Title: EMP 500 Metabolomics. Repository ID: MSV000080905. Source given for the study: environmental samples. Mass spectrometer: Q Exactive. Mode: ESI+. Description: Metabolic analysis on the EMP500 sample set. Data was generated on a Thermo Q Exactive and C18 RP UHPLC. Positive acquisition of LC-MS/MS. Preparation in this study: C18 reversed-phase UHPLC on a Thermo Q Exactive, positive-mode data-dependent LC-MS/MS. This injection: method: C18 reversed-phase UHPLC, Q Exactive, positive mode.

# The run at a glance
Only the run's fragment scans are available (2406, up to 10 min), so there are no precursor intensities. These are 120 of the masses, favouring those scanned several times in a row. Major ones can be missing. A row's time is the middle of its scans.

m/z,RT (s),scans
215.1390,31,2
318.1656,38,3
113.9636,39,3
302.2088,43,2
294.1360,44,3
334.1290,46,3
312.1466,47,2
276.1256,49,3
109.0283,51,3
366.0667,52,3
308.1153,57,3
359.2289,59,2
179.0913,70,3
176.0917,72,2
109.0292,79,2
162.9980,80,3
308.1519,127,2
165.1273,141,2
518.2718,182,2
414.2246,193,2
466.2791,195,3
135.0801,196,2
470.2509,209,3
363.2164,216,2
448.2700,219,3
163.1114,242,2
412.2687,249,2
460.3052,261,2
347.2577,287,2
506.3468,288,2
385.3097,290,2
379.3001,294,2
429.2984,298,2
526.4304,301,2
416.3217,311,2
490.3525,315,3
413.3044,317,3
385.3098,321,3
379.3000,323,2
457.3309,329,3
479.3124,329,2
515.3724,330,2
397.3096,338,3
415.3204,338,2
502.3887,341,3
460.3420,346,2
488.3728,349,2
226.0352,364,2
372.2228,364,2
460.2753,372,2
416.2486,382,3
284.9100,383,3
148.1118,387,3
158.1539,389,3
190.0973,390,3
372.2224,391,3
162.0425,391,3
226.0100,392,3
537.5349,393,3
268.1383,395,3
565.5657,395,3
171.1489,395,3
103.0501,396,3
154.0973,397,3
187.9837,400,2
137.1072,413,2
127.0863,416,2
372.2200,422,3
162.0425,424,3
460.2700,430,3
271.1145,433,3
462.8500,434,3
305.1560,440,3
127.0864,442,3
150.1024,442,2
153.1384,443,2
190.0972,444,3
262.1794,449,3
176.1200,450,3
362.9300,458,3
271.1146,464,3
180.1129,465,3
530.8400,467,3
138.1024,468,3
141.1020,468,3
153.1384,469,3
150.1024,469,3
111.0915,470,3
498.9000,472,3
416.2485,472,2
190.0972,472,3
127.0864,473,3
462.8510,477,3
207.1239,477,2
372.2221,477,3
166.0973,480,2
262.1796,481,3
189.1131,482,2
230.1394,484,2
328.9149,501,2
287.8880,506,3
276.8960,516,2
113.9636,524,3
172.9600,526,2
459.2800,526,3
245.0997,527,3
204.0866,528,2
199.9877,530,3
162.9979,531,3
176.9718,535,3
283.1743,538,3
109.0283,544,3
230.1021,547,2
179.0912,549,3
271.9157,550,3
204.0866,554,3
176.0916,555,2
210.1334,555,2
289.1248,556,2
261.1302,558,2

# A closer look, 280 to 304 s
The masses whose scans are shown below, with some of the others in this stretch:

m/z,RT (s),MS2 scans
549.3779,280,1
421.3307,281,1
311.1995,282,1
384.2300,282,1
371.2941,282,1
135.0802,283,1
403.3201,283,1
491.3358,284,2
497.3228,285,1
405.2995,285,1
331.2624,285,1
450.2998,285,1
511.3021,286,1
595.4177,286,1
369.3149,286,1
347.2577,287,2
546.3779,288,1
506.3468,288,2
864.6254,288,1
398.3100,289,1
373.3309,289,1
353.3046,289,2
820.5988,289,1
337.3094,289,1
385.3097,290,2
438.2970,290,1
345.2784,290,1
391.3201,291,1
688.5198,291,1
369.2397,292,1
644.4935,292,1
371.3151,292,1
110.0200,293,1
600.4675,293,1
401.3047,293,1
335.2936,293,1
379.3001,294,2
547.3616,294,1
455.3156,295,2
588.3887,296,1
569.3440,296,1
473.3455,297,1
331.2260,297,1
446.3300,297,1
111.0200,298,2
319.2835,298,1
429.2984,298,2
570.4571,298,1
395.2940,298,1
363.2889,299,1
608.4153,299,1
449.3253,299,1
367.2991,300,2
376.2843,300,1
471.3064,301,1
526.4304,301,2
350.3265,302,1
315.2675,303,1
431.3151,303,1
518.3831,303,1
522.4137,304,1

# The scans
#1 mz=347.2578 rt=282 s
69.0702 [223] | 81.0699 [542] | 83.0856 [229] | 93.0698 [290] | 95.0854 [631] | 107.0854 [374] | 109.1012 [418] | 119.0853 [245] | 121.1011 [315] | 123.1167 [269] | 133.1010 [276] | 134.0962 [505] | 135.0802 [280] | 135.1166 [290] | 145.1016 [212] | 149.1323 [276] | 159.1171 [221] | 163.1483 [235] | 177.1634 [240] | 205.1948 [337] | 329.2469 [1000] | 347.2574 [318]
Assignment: The ion is C22H35O3+. Confidence 1.00.
Peak formulas, by exact mass:
  69.0702 C5H9+
  81.0699 C6H9+
  83.0856 C6H11+
  93.0698 C7H9+
  95.0854 C7H11+
  107.0854 C8H11+
  109.1012 C8H13+
  119.0853 C9H11+
  121.1011 C9H13+
  123.1167 C9H15+
  133.1010 C10H13+
  135.0802 C9H11O+
  135.1166 C10H15+
  145.1016 C11H13+
  149.1323 C11H17+
  159.1171 C12H15+
  163.1483 C12H19+
  177.1634 C13H21+
  205.1948 C15H25+
  329.2469 C22H33O2+ (loss of H2O)
  347.2574 C22H35O3+ (precursor)

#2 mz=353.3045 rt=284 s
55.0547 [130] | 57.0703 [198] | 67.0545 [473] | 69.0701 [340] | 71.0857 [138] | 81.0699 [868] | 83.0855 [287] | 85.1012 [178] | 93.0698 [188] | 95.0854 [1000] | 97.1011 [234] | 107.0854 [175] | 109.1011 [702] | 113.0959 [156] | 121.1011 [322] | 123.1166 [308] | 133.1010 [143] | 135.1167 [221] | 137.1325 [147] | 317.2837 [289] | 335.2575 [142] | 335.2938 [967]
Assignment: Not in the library, but it fragments like FA 18:1 offset by +70.0419 = +C4H6O. (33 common, 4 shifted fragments) So [M+H]+ of C22H40O3. The link is tentative.
Peak formulas, by exact mass:
  55.0547 C4H7+
  57.0703 C4H9+
  67.0545 C5H7+
  69.0701 C5H9+
  71.0857 C5H11+
  81.0699 C6H9+
  83.0855 C6H11+
  85.1012 C6H13+
  93.0698 C7H9+
  95.0854 C7H11+
  97.1011 C7H13+
  107.0854 C8H11+
  109.1011 C8H13+
  113.0959 C7H13O+
  121.1011 C9H13+
  123.1166 C9H15+
  133.1010 C10H13+
  135.1167 C10H15+
  137.1325 C10H17+
  317.2837 C22H37O+ (loss of 2 H2O)
  335.2938 C22H39O2+ (loss of H2O)

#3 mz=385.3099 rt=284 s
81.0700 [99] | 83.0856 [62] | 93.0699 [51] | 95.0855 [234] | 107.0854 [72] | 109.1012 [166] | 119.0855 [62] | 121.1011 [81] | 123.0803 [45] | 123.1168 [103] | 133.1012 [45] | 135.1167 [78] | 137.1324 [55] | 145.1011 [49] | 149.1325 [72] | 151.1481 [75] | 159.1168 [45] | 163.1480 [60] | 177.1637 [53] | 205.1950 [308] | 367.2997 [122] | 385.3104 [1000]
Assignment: The ion is C26H41O2+. Confidence 1.00.
Peak formulas, by exact mass:
  81.0700 C6H9+
  83.0856 C6H11+
  93.0699 C7H9+
  95.0855 C7H11+
  107.0854 C8H11+
  109.1012 C8H13+
  119.0855 C9H11+
  121.1011 C9H13+
  123.0803 C8H11O+
  123.1168 C9H15+
  133.1012 C10H13+
  135.1167 C10H15+
  137.1324 C10H17+
  145.1011 C11H13+
  149.1325 C11H17+
  151.1481 C11H19+
  159.1168 C12H15+
  163.1480 C12H19+
  177.1637 C13H21+
  205.1950 C15H25+
  367.2997 C26H39O+ (loss of H2O)
  385.3104 C26H41O2+ (precursor)

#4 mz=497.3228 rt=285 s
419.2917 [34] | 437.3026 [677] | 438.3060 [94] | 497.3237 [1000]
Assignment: Ion C29H46NaO5+, likely [M+Na]+ of C29H46O5; structure open. Confidence 0.99.
Peak formulas, by exact mass:
  419.2917 C27H40NaO2+ (loss of C2H6O3)
  437.3026 C27H42NaO3+ (loss of C2H4O2)
  497.3237 C29H46NaO5+ (precursor)

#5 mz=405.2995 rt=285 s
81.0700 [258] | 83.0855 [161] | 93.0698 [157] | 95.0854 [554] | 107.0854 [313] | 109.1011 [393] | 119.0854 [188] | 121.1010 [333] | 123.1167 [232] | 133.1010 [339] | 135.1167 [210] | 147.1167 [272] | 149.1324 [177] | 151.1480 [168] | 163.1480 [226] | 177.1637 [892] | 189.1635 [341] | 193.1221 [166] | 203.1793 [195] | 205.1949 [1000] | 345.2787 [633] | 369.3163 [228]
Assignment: The ion is C25H41O4+. Confidence 1.00.
Peak formulas, by exact mass:
  81.0700 C6H9+
  83.0855 C6H11+
  93.0698 C7H9+
  95.0854 C7H11+
  107.0854 C8H11+
  109.1011 C8H13+
  119.0854 C9H11+
  121.1010 C9H13+
  123.1167 C9H15+
  133.1010 C10H13+
  135.1167 C10H15+
  147.1167 C11H15+
  149.1324 C11H17+
  151.1480 C11H19+
  163.1480 C12H19+
  177.1637 C13H21+
  189.1635 C14H21+
  193.1221 C12H17O2+
  203.1793 C15H23+
  205.1949 C15H25+
  345.2787 C23H37O2+ (loss of C2H4O2)

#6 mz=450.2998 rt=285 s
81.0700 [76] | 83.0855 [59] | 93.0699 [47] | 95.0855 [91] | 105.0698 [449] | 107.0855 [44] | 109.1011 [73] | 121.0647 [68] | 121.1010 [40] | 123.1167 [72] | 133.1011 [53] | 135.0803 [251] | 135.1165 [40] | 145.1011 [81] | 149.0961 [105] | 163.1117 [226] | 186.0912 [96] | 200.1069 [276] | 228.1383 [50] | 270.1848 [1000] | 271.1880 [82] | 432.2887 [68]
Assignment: Level 4: C29H40NO3+.
Peak formulas, by exact mass:
  81.0700 C6H9+
  83.0855 C6H11+
  93.0699 C7H9+
  95.0855 C7H11+
  105.0698 C8H9+
  107.0855 C8H11+
  109.1011 C8H13+
  121.0647 C8H9O+
  123.1167 C9H15+
  133.1011 C10H13+
  135.0803 C9H11O+
  145.1011 C11H13+
  149.0961 C10H13O+
  163.1117 C11H15O+
  186.0912 C12H12NO+
  200.1069 C13H14NO+
  228.1383 C15H18NO+
  270.1848 C18H24NO+
  432.2887 C29H38NO2+ (loss of H2O)

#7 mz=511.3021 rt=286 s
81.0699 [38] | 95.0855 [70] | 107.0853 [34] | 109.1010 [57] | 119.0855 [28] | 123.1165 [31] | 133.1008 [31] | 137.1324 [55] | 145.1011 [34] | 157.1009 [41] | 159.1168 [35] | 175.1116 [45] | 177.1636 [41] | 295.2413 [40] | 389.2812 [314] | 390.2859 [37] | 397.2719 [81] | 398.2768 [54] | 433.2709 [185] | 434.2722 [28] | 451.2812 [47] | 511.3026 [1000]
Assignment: Tentative composition C29H44NaO6+. Confidence 0.84.
Peak formulas, by exact mass:
  81.0699 C6H9+
  95.0855 C7H11+
  107.0853 C8H11+
  109.1010 C8H13+
  119.0855 C9H11+
  123.1165 C9H15+
  133.1008 C10H13+
  137.1324 C10H17+
  145.1011 C11H13+
  157.1009 C12H13+
  159.1168 C12H15+
  175.1116 C12H15O+
  177.1636 C13H21+
  295.2413 C22H31+
  389.2812 C26H38NaO+
  433.2709 C27H38NaO3+ (loss of C2H6O3)
  451.2812 C27H40NaO4+ (loss of C2H4O2)
  511.3026 C29H44NaO6+ (precursor)

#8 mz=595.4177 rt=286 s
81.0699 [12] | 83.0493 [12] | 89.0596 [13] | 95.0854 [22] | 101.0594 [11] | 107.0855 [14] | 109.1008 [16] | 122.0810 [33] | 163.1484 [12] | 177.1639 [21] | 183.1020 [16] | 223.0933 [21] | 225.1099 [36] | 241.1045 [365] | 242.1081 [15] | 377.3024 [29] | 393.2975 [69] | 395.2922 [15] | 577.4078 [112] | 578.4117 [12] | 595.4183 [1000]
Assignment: Ion C32H60NaO8+, likely [M+Na]+ of C32H60O8; structure open. Confidence 0.79.
Peak formulas, by exact mass:
  95.0854 C7H11+
  109.1008 C8H13+
  177.1639 C13H21+
  183.1020 C10H15O3+
  223.0933 C10H16NaO4+
  225.1099 C10H18NaO4+
  241.1045 C10H18NaO5+
  377.3024 C22H42NaO3+
  393.2975 C22H42NaO4+
  577.4078 C32H58NaO7+ (loss of H2O)
  595.4183 C32H60NaO8+ (precursor)

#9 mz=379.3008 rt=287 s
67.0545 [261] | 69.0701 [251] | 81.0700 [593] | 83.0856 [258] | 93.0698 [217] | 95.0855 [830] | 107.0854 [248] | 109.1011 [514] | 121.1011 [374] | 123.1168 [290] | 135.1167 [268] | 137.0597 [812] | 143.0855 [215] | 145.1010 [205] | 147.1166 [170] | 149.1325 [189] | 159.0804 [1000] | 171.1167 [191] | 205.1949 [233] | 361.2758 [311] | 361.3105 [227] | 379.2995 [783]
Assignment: Tentative composition C27H39O+. Confidence 0.79.
Peak formulas, by exact mass:
  67.0545 C5H7+
  69.0701 C5H9+
  81.0700 C6H9+
  83.0856 C6H11+
  93.0698 C7H9+
  95.0855 C7H11+
  107.0854 C8H11+
  109.1011 C8H13+
  121.1011 C9H13+
  123.1168 C9H15+
  135.1167 C10H15+
  143.0855 C11H11+
  145.1010 C11H13+
  147.1166 C11H15+
  149.1325 C11H17+
  159.0804 C11H11O+
  171.1167 C13H15+
  205.1949 C15H25+
  379.2995 C27H39O+ (precursor)

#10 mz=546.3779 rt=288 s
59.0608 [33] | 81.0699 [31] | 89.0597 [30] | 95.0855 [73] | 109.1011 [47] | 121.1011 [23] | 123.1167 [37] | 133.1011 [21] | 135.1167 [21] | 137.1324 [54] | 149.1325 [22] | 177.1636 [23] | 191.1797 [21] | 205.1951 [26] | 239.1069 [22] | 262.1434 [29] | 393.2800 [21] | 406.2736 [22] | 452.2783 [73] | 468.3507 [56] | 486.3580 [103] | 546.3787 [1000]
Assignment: Tentative composition C32H52NO6+. This scan alone may not settle the call. Confidence 0.80.
Peak formulas, by exact mass:
  81.0699 C6H9+
  95.0855 C7H11+
  109.1011 C8H13+
  121.1011 C9H13+
  123.1167 C9H15+
  133.1011 C10H13+
  135.1167 C10H15+
  137.1324 C10H17+
  149.1325 C11H17+
  177.1636 C13H21+
  191.1797 C14H23+
  205.1951 C15H25+
  239.1069 C16H15O2+
  262.1434 C15H20NO3+
  486.3580 C30H48NO4+ (loss of C2H4O2)
  546.3787 C32H52NO6+ (precursor)

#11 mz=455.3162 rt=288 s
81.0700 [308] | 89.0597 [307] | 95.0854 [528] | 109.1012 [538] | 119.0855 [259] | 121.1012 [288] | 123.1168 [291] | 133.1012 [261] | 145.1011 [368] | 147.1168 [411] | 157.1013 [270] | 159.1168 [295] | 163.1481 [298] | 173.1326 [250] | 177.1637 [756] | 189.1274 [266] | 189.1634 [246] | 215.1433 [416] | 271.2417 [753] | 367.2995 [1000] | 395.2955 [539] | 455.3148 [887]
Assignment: Tentative composition C29H43O4+. This ion alone may not settle the call. Confidence 0.74.
Peak formulas, by exact mass:
  81.0700 C6H9+
  95.0854 C7H11+
  109.1012 C8H13+
  119.0855 C9H11+
  121.1012 C9H13+
  123.1168 C9H15+
  133.1012 C10H13+
  145.1011 C11H13+
  147.1168 C11H15+
  157.1013 C12H13+
  159.1168 C12H15+
  163.1481 C12H19+
  173.1326 C13H17+
  177.1637 C13H21+
  189.1274 C13H17O+
  189.1634 C14H21+
  215.1433 C15H19O+
  271.2417 C20H31+
  367.2995 C26H39O+ (loss of C3H4O3)
  395.2955 C27H39O2+ (loss of C2H4O2)
  455.3148 C29H43O4+ (precursor)

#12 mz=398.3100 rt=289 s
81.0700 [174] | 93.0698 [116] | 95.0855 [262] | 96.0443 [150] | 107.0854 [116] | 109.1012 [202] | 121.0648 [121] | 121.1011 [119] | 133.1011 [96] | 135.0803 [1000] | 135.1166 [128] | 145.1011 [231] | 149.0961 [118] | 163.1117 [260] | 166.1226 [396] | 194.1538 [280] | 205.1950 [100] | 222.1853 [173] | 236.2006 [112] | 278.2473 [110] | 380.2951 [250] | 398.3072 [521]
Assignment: Small ions: 166.1226 C10H16NO+, 163.1117 C11H15O+, 149.0961 C10H13O+, 145.1011 C11H13+, 135.1166 C10H15+, 135.0803 C9H11O+, 133.1011 C10H13+, 121.1011 C9H13+, 121.0648 C8H9O+, 109.1012 C8H13+, 107.0854 C8H11+, 96.0443 C5H6NO+, 95.0855 C7H11+, 93.0698 C7H9+, 81.0700 C6H9+.

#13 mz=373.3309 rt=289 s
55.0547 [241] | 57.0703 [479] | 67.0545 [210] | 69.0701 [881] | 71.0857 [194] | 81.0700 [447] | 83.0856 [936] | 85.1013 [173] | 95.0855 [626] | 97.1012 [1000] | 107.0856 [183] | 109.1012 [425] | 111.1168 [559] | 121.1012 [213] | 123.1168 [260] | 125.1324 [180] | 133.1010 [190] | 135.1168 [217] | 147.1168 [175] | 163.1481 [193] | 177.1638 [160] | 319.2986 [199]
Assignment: [M+H]+ of C22H44O4; a weak lead is 11,14-dihydroxydocosanoic acid, CCCCCCCCC(O)CCC(O)CCCCCCCCCC(=O)O or something close to it. Confidence 0.51. Class: Fatty Acyls.
Peak formulas, by exact mass:
  55.0547 C4H7+
  57.0703 C4H9+
  67.0545 C5H7+
  69.0701 C5H9+
  71.0857 C5H11+
  81.0700 C6H9+
  83.0856 C6H11+
  85.1013 C6H13+
  95.0855 C7H11+
  97.1012 C7H13+
  107.0856 C8H11+
  109.1012 C8H13+
  111.1168 C8H15+
  121.1012 C9H13+
  123.1168 C9H15+
  125.1324 C9H17+
  133.1010 C10H13+
  135.1168 C10H15+
  147.1168 C11H15+
  163.1481 C12H19+
  177.1638 C13H21+
  319.2986 C22H39O+ (loss of 3 H2O)

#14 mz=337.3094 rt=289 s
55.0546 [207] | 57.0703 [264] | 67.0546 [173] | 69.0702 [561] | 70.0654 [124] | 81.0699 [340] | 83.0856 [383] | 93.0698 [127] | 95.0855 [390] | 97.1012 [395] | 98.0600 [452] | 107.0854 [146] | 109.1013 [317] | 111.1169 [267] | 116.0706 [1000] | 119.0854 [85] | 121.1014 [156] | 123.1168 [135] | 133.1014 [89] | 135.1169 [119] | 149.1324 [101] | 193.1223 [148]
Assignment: Comes out with scan 13, and the two masses fit one molecule, C22H44O4, as [M+H]+ there and [M+H-2H2O]+ here. From this scan alone: Small ions: 149.1324 C11H17+, 135.1169 C10H15+, 133.1014 C10H13+, 123.1168 C9H15+, 121.1014 C9H13+, 119.0854 C9H11+, 116.0706 C5H10NO2+, 111.1169 C8H15+, 109.1013 C8H13+, 107.0854 C8H11+, 98.0600 C5H8NO+, 97.1012 C7H13+, 95.0855 C7H11+, 93.0698 C7H9+, 83.0856 C6H11+, 81.0699 C6H9+, 70.0654 C4H8N+, 69.0702 C5H9+, 67.0546 C5H7+, 57.0703 C4H9+, 55.0546 C4H7+.

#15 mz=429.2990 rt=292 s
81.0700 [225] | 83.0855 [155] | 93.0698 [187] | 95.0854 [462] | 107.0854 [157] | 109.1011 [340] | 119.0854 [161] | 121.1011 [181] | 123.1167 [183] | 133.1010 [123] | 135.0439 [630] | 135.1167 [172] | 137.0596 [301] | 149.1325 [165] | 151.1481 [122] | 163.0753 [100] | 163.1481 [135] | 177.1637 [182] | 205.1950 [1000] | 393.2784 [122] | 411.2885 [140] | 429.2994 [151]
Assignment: The ion is C27H41O4+. Confidence 0.94.
Peak formulas, by exact mass:
  81.0700 C6H9+
  83.0855 C6H11+
  93.0698 C7H9+
  95.0854 C7H11+
  107.0854 C8H11+
  109.1011 C8H13+
  119.0854 C9H11+
  121.1011 C9H13+
  123.1167 C9H15+
  133.1010 C10H13+
  135.0439 C8H7O2+
  135.1167 C10H15+
  137.0596 C8H9O2+
  149.1325 C11H17+
  151.1481 C11H19+
  163.0753 C10H11O2+
  163.1481 C12H19+
  177.1637 C13H21+
  205.1950 C15H25+
  393.2784 C27H37O2+ (loss of 2 H2O)
  411.2885 C27H39O3+ (loss of H2O)
  429.2994 C27H41O4+ (precursor)

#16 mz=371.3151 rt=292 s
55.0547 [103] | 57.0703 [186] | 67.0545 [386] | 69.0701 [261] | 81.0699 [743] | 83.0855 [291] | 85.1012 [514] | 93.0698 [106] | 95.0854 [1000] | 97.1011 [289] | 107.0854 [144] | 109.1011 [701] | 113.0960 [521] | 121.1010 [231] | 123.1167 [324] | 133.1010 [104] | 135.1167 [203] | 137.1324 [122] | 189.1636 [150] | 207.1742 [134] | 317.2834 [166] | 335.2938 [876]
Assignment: [M+H]+ of C22H42O4; a weak lead is Docosanedioate, O=C(O)CCCCCCCCCCCCCCCCCCCCC(=O)O or something close to it. Confidence 0.68.
Peak formulas, by exact mass:
  55.0547 C4H7+
  57.0703 C4H9+
  67.0545 C5H7+
  69.0701 C5H9+
  81.0699 C6H9+
  83.0855 C6H11+
  85.1012 C6H13+
  93.0698 C7H9+
  95.0854 C7H11+
  97.1011 C7H13+
  107.0854 C8H11+
  109.1011 C8H13+
  113.0960 C7H13O+
  121.1010 C9H13+
  123.1167 C9H15+
  133.1010 C10H13+
  135.1167 C10H15+
  137.1324 C10H17+
  189.1636 C14H21+
  317.2834 C22H37O+ (loss of 3 H2O)
  335.2938 C22H39O2+ (loss of 2 H2O)

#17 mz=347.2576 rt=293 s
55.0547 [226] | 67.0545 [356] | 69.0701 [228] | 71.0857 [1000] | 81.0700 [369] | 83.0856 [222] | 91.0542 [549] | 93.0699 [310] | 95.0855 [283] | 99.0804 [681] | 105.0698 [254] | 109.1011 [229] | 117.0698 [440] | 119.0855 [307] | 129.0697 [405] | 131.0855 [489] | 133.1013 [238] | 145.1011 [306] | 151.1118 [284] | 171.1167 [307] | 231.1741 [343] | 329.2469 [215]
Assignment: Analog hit: FA 20:4;O | [M+H-H2O]+ | delta +44.0262 | +C2H4O. 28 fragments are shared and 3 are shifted. Ion formula C22H35O3+. Treat the relationship as a lead only.
Peak formulas, by exact mass:
  55.0547 C4H7+
  67.0545 C5H7+
  69.0701 C5H9+
  71.0857 C5H11+
  81.0700 C6H9+
  83.0856 C6H11+
  91.0542 C7H7+
  93.0699 C7H9+
  95.0855 C7H11+
  99.0804 C6H11O+
  105.0698 C8H9+
  109.1011 C8H13+
  117.0698 C9H9+
  119.0855 C9H11+
  129.0697 C10H9+
  131.0855 C10H11+
  133.1013 C10H13+
  145.1011 C11H13+
  151.1118 C10H15O+
  171.1167 C13H15+
  329.2469 C22H33O2+ (loss of H2O)

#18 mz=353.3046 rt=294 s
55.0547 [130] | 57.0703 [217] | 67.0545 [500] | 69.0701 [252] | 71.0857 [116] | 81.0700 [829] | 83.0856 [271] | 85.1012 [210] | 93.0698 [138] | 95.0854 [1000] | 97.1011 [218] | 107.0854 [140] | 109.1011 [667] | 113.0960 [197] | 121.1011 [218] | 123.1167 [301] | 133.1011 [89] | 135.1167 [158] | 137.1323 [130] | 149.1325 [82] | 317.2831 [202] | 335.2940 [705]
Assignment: Elutes with scan 16, and together they fit one molecule, C22H42O4, as [M+H]+ there and [M+H-H2O]+ here. So this ion is probably C22H41O3+.
Peak formulas, by exact mass:
  55.0547 C4H7+
  57.0703 C4H9+
  67.0545 C5H7+
  69.0701 C5H9+
  71.0857 C5H11+
  81.0700 C6H9+
  83.0856 C6H11+
  85.1012 C6H13+
  93.0698 C7H9+
  95.0854 C7H11+
  97.1011 C7H13+
  107.0854 C8H11+
  109.1011 C8H13+
  113.0960 C7H13O+
  121.1011 C9H13+
  123.1167 C9H15+
  133.1011 C10H13+
  135.1167 C10H15+
  137.1323 C10H17+
  149.1325 C11H17+
  317.2831 C22H37O+ (loss of 2 H2O)
  335.2940 C22H39O2+ (loss of H2O)

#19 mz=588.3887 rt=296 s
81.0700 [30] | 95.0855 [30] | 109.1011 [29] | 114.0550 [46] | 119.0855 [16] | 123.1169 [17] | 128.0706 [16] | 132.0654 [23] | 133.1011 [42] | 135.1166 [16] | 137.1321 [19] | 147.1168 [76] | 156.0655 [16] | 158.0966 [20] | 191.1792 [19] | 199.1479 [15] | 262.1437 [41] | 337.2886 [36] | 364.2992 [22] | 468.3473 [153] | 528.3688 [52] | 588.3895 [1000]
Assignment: Ion C34H54NO7+, likely [M+H]+ of C34H53NO7; structure open. Confidence 0.83.
Peak formulas, by exact mass:
  81.0700 C6H9+
  95.0855 C7H11+
  109.1011 C8H13+
  114.0550 C5H8NO2+
  119.0855 C9H11+
  123.1169 C9H15+
  128.0706 C6H10NO2+
  132.0654 C5H10NO3+
  133.1011 C10H13+
  135.1166 C10H15+
  137.1321 C10H17+
  147.1168 C11H15+
  156.0655 C7H10NO3+
  158.0966 C11H12N+
  191.1792 C14H23+
  199.1479 C15H19+
  262.1437 C15H20NO3+
  337.2886 C25H37+
  364.2992 C26H38N+
  468.3473 C30H46NO3+
  528.3688 C32H50NO5+ (loss of C2H4O2)
  588.3895 C34H54NO7+ (precursor)

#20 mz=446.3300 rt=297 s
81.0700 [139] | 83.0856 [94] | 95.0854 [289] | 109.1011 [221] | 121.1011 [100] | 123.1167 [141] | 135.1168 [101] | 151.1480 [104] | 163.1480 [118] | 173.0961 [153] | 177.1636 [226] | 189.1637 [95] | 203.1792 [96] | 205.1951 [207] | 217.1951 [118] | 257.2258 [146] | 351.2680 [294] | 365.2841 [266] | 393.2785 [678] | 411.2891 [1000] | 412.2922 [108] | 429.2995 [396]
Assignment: Small ions: 163.1480 C12H19+, 151.1480 C11H19+, 135.1168 C10H15+, 123.1167 C9H15+, 121.1011 C9H13+, 109.1011 C8H13+, 95.0854 C7H11+, 83.0856 C6H11+, 81.0700 C6H9+.

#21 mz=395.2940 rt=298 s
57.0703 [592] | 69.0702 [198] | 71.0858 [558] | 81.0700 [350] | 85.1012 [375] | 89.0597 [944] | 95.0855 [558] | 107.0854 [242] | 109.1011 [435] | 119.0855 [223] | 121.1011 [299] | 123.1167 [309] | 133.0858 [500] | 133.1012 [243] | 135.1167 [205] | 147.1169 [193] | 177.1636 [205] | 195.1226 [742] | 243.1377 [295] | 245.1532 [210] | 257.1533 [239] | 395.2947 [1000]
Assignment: The ion is C27H39O2+. Confidence 0.93.
Peak formulas, by exact mass:
  57.0703 C4H9+
  69.0702 C5H9+
  71.0858 C5H11+
  81.0700 C6H9+
  85.1012 C6H13+
  95.0855 C7H11+
  107.0854 C8H11+
  109.1011 C8H13+
  119.0855 C9H11+
  121.1011 C9H13+
  123.1167 C9H15+
  133.1012 C10H13+
  135.1167 C10H15+
  147.1169 C11H15+
  177.1636 C13H21+
  243.1377 C16H19O2+
  245.1532 C16H21O2+
  257.1533 C17H21O2+
  395.2947 C27H39O2+ (precursor)

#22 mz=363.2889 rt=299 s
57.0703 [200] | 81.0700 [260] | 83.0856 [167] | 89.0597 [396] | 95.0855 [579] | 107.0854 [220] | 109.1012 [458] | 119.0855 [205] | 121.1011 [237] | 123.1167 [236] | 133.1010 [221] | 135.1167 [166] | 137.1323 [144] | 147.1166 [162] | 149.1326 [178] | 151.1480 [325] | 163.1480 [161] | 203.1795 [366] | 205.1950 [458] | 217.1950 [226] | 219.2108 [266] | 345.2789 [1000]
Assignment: Level 3: related to the [M+H-H2O]+ ion of ChenoDeoxyCholic acid, CC(CCC(=O)O)C1CCC2C3C(O)CC4CC(O)CCC4(C)C3CCC12C, with -C (-12.0000 Da). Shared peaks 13, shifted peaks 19. Ion formula C23H39O3+. The scaffold is a hypothesis.
Peak formulas, by exact mass:
  81.0700 C6H9+
  83.0856 C6H11+
  95.0855 C7H11+
  107.0854 C8H11+
  109.1012 C8H13+
  119.0855 C9H11+
  121.1011 C9H13+
  123.1167 C9H15+
  133.1010 C10H13+
  135.1167 C10H15+
  137.1323 C10H17+
  147.1166 C11H15+
  149.1326 C11H17+
  151.1480 C11H19+
  163.1480 C12H19+
  203.1795 C15H23+
  205.1950 C15H25+
  217.1950 C16H25+
  345.2789 C23H37O2+ (loss of H2O)

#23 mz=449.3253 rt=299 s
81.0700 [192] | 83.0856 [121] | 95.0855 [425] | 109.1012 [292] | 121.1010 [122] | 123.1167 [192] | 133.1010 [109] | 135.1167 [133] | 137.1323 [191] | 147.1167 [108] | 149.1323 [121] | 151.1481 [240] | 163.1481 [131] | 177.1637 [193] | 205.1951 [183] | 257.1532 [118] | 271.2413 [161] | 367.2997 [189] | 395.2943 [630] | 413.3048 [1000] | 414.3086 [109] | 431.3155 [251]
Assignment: The ion is C27H45O5+. Confidence 1.00.
Possible structures for C27H44O5 [M+H]+ (probability):
  CCC1(C)CCCC2(C)C1CCC1(C)C2CC(O)C2(C)C(C(=O)O)C(C(C)=O)C(O)CC12 (in silico): 0.19
  other: 0.81
Peak formulas, by exact mass:
  81.0700 C6H9+
  83.0856 C6H11+
  95.0855 C7H11+
  109.1012 C8H13+
  121.1010 C9H13+
  123.1167 C9H15+
  133.1010 C10H13+
  135.1167 C10H15+
  137.1323 C10H17+
  147.1167 C11H15+
  149.1323 C11H17+
  151.1481 C11H19+
  163.1481 C12H19+
  177.1637 C13H21+
  205.1951 C15H25+
  271.2413 C20H31+
  367.2997 C26H39O+
  395.2943 C27H39O2+ (loss of 3 H2O)
  413.3048 C27H41O3+ (loss of 2 H2O)
  431.3155 C27H43O4+ (loss of H2O)

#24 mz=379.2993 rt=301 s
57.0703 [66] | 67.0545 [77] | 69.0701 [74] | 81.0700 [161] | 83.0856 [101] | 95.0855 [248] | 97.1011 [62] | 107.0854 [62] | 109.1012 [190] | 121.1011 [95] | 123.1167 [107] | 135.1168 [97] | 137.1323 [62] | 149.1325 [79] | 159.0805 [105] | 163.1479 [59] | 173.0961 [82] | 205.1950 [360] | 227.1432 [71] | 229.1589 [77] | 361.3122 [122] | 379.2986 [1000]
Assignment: Tentative composition C27H39O+. May be an in-source fragment. Confidence 0.68.
Peak formulas, by exact mass:
  57.0703 C4H9+
  67.0545 C5H7+
  69.0701 C5H9+
  81.0700 C6H9+
  83.0856 C6H11+
  95.0855 C7H11+
  97.1011 C7H13+
  107.0854 C8H11+
  109.1012 C8H13+
  121.1011 C9H13+
  123.1167 C9H15+
  135.1168 C10H15+
  137.1323 C10H17+
  149.1325 C11H17+
  159.0805 C11H11O+
  163.1479 C12H19+
  173.0961 C12H13O+
  205.1950 C15H25+
  227.1432 C16H19O+
  229.1589 C16H21O+
  379.2986 C27H39O+ (precursor)

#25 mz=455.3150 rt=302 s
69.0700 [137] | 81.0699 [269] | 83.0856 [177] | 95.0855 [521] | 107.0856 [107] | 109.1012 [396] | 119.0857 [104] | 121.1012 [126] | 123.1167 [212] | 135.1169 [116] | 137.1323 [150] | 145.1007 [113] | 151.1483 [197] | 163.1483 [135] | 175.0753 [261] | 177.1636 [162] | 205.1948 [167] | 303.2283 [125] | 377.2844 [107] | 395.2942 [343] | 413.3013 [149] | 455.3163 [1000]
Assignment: The ion is C29H43O4+. Confidence 0.98.
Peak formulas, by exact mass:
  69.0700 C5H9+
  81.0699 C6H9+
  83.0856 C6H11+
  95.0855 C7H11+
  107.0856 C8H11+
  109.1012 C8H13+
  119.0857 C9H11+
  121.1012 C9H13+
  123.1167 C9H15+
  135.1169 C10H15+
  137.1323 C10H17+
  145.1007 C11H13+
  151.1483 C11H19+
  163.1483 C12H19+
  175.0753 C11H11O2+
  177.1636 C13H21+
  205.1948 C15H25+
  377.2844 C27H37O+ (loss of C2H6O3)
  395.2942 C27H39O2+ (loss of C2H4O2)
  455.3163 C29H43O4+ (precursor)

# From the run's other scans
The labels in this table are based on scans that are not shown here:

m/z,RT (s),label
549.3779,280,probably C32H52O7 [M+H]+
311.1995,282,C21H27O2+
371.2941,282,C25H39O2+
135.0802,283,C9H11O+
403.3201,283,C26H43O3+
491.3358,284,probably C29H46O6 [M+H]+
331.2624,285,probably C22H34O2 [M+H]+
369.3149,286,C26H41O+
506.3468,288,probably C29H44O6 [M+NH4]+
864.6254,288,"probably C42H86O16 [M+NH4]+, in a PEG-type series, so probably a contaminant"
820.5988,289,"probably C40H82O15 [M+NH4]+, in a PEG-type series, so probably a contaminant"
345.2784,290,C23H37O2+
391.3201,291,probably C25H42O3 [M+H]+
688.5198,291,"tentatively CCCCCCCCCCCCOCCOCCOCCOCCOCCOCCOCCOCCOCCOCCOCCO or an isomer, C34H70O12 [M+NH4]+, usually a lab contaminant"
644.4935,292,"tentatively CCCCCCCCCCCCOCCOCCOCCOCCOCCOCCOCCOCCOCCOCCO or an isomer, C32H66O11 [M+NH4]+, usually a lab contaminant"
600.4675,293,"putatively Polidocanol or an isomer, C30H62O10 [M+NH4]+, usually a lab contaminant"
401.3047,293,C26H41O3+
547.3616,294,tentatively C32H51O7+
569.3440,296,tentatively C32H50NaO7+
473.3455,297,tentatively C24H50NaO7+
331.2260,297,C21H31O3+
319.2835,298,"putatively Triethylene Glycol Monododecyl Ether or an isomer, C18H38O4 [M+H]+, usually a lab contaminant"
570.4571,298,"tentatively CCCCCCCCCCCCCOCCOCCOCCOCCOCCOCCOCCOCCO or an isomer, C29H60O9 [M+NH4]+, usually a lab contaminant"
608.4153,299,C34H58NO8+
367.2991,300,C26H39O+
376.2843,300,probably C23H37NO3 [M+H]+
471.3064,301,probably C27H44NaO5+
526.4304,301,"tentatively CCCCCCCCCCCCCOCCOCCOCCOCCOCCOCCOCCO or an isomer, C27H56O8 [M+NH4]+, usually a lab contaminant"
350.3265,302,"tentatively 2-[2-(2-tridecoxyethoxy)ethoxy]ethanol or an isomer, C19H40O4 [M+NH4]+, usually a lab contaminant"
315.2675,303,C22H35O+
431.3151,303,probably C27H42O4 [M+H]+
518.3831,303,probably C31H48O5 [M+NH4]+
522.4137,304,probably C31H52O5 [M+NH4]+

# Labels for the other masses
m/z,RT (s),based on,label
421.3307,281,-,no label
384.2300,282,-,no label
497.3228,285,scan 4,probably C29H46O5 [M+Na]+
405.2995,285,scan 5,C25H41O4+
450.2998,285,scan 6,C29H40NO3+
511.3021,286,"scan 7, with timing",probably [M+Na]+ of the molecule that gives 506.3468 (C29H44O6)
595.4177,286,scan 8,probably C32H60O8 [M+Na]+
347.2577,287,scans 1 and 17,C22H35O3+
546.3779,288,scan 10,tentatively C32H52NO6+
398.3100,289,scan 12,no label
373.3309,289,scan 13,"tentatively 11,14-dihydroxydocosanoic acid or an isomer, C22H44O4 [M+H]+"
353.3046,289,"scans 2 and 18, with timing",probably [M+H-H2O]+ of the molecule that gives 371.3151 (tentatively Docosanedioate or an isomer)
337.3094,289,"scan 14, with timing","probably [M+H-2H2O]+ of the molecule that gives 373.3309 (tentatively 11,14-dihydroxydocosanoic acid or an isomer)"
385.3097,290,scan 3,C26H41O2+
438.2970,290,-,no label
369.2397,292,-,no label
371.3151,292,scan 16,"tentatively Docosanedioate or an isomer, C22H42O4 [M+H]+"
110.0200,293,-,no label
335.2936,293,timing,probably [M+H-2H2O]+ of the molecule that gives 371.3151 (tentatively Docosanedioate or an isomer)
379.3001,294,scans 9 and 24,tentatively C27H39O+
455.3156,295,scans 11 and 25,tentatively C29H43O4+
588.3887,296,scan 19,probably C34H53NO7 [M+H]+
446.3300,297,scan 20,no label
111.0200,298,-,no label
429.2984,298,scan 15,C27H41O4+
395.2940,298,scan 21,C27H39O2+
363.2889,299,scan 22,C23H39O3+
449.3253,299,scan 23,C27H45O5+

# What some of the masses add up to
- At 288 s, 2 masses probably come from one molecule, C29H44O6: 506.3468 [M+NH4]+ and 511.3021 [M+Na]+.
- At 289 s, 2 masses probably come from one molecule, tentatively 11,14-dihydroxydocosanoic acid or an isomer (C22H44O4): 373.3309 [M+H]+ and 337.3094 [M+H-2H2O]+.
- At 292 s, 3 masses probably come from one molecule, tentatively Docosanedioate or an isomer (C22H42O4): 371.3151 [M+H]+, 353.3046 [M+H-H2O]+ and 335.2936 [M+H-2H2O]+.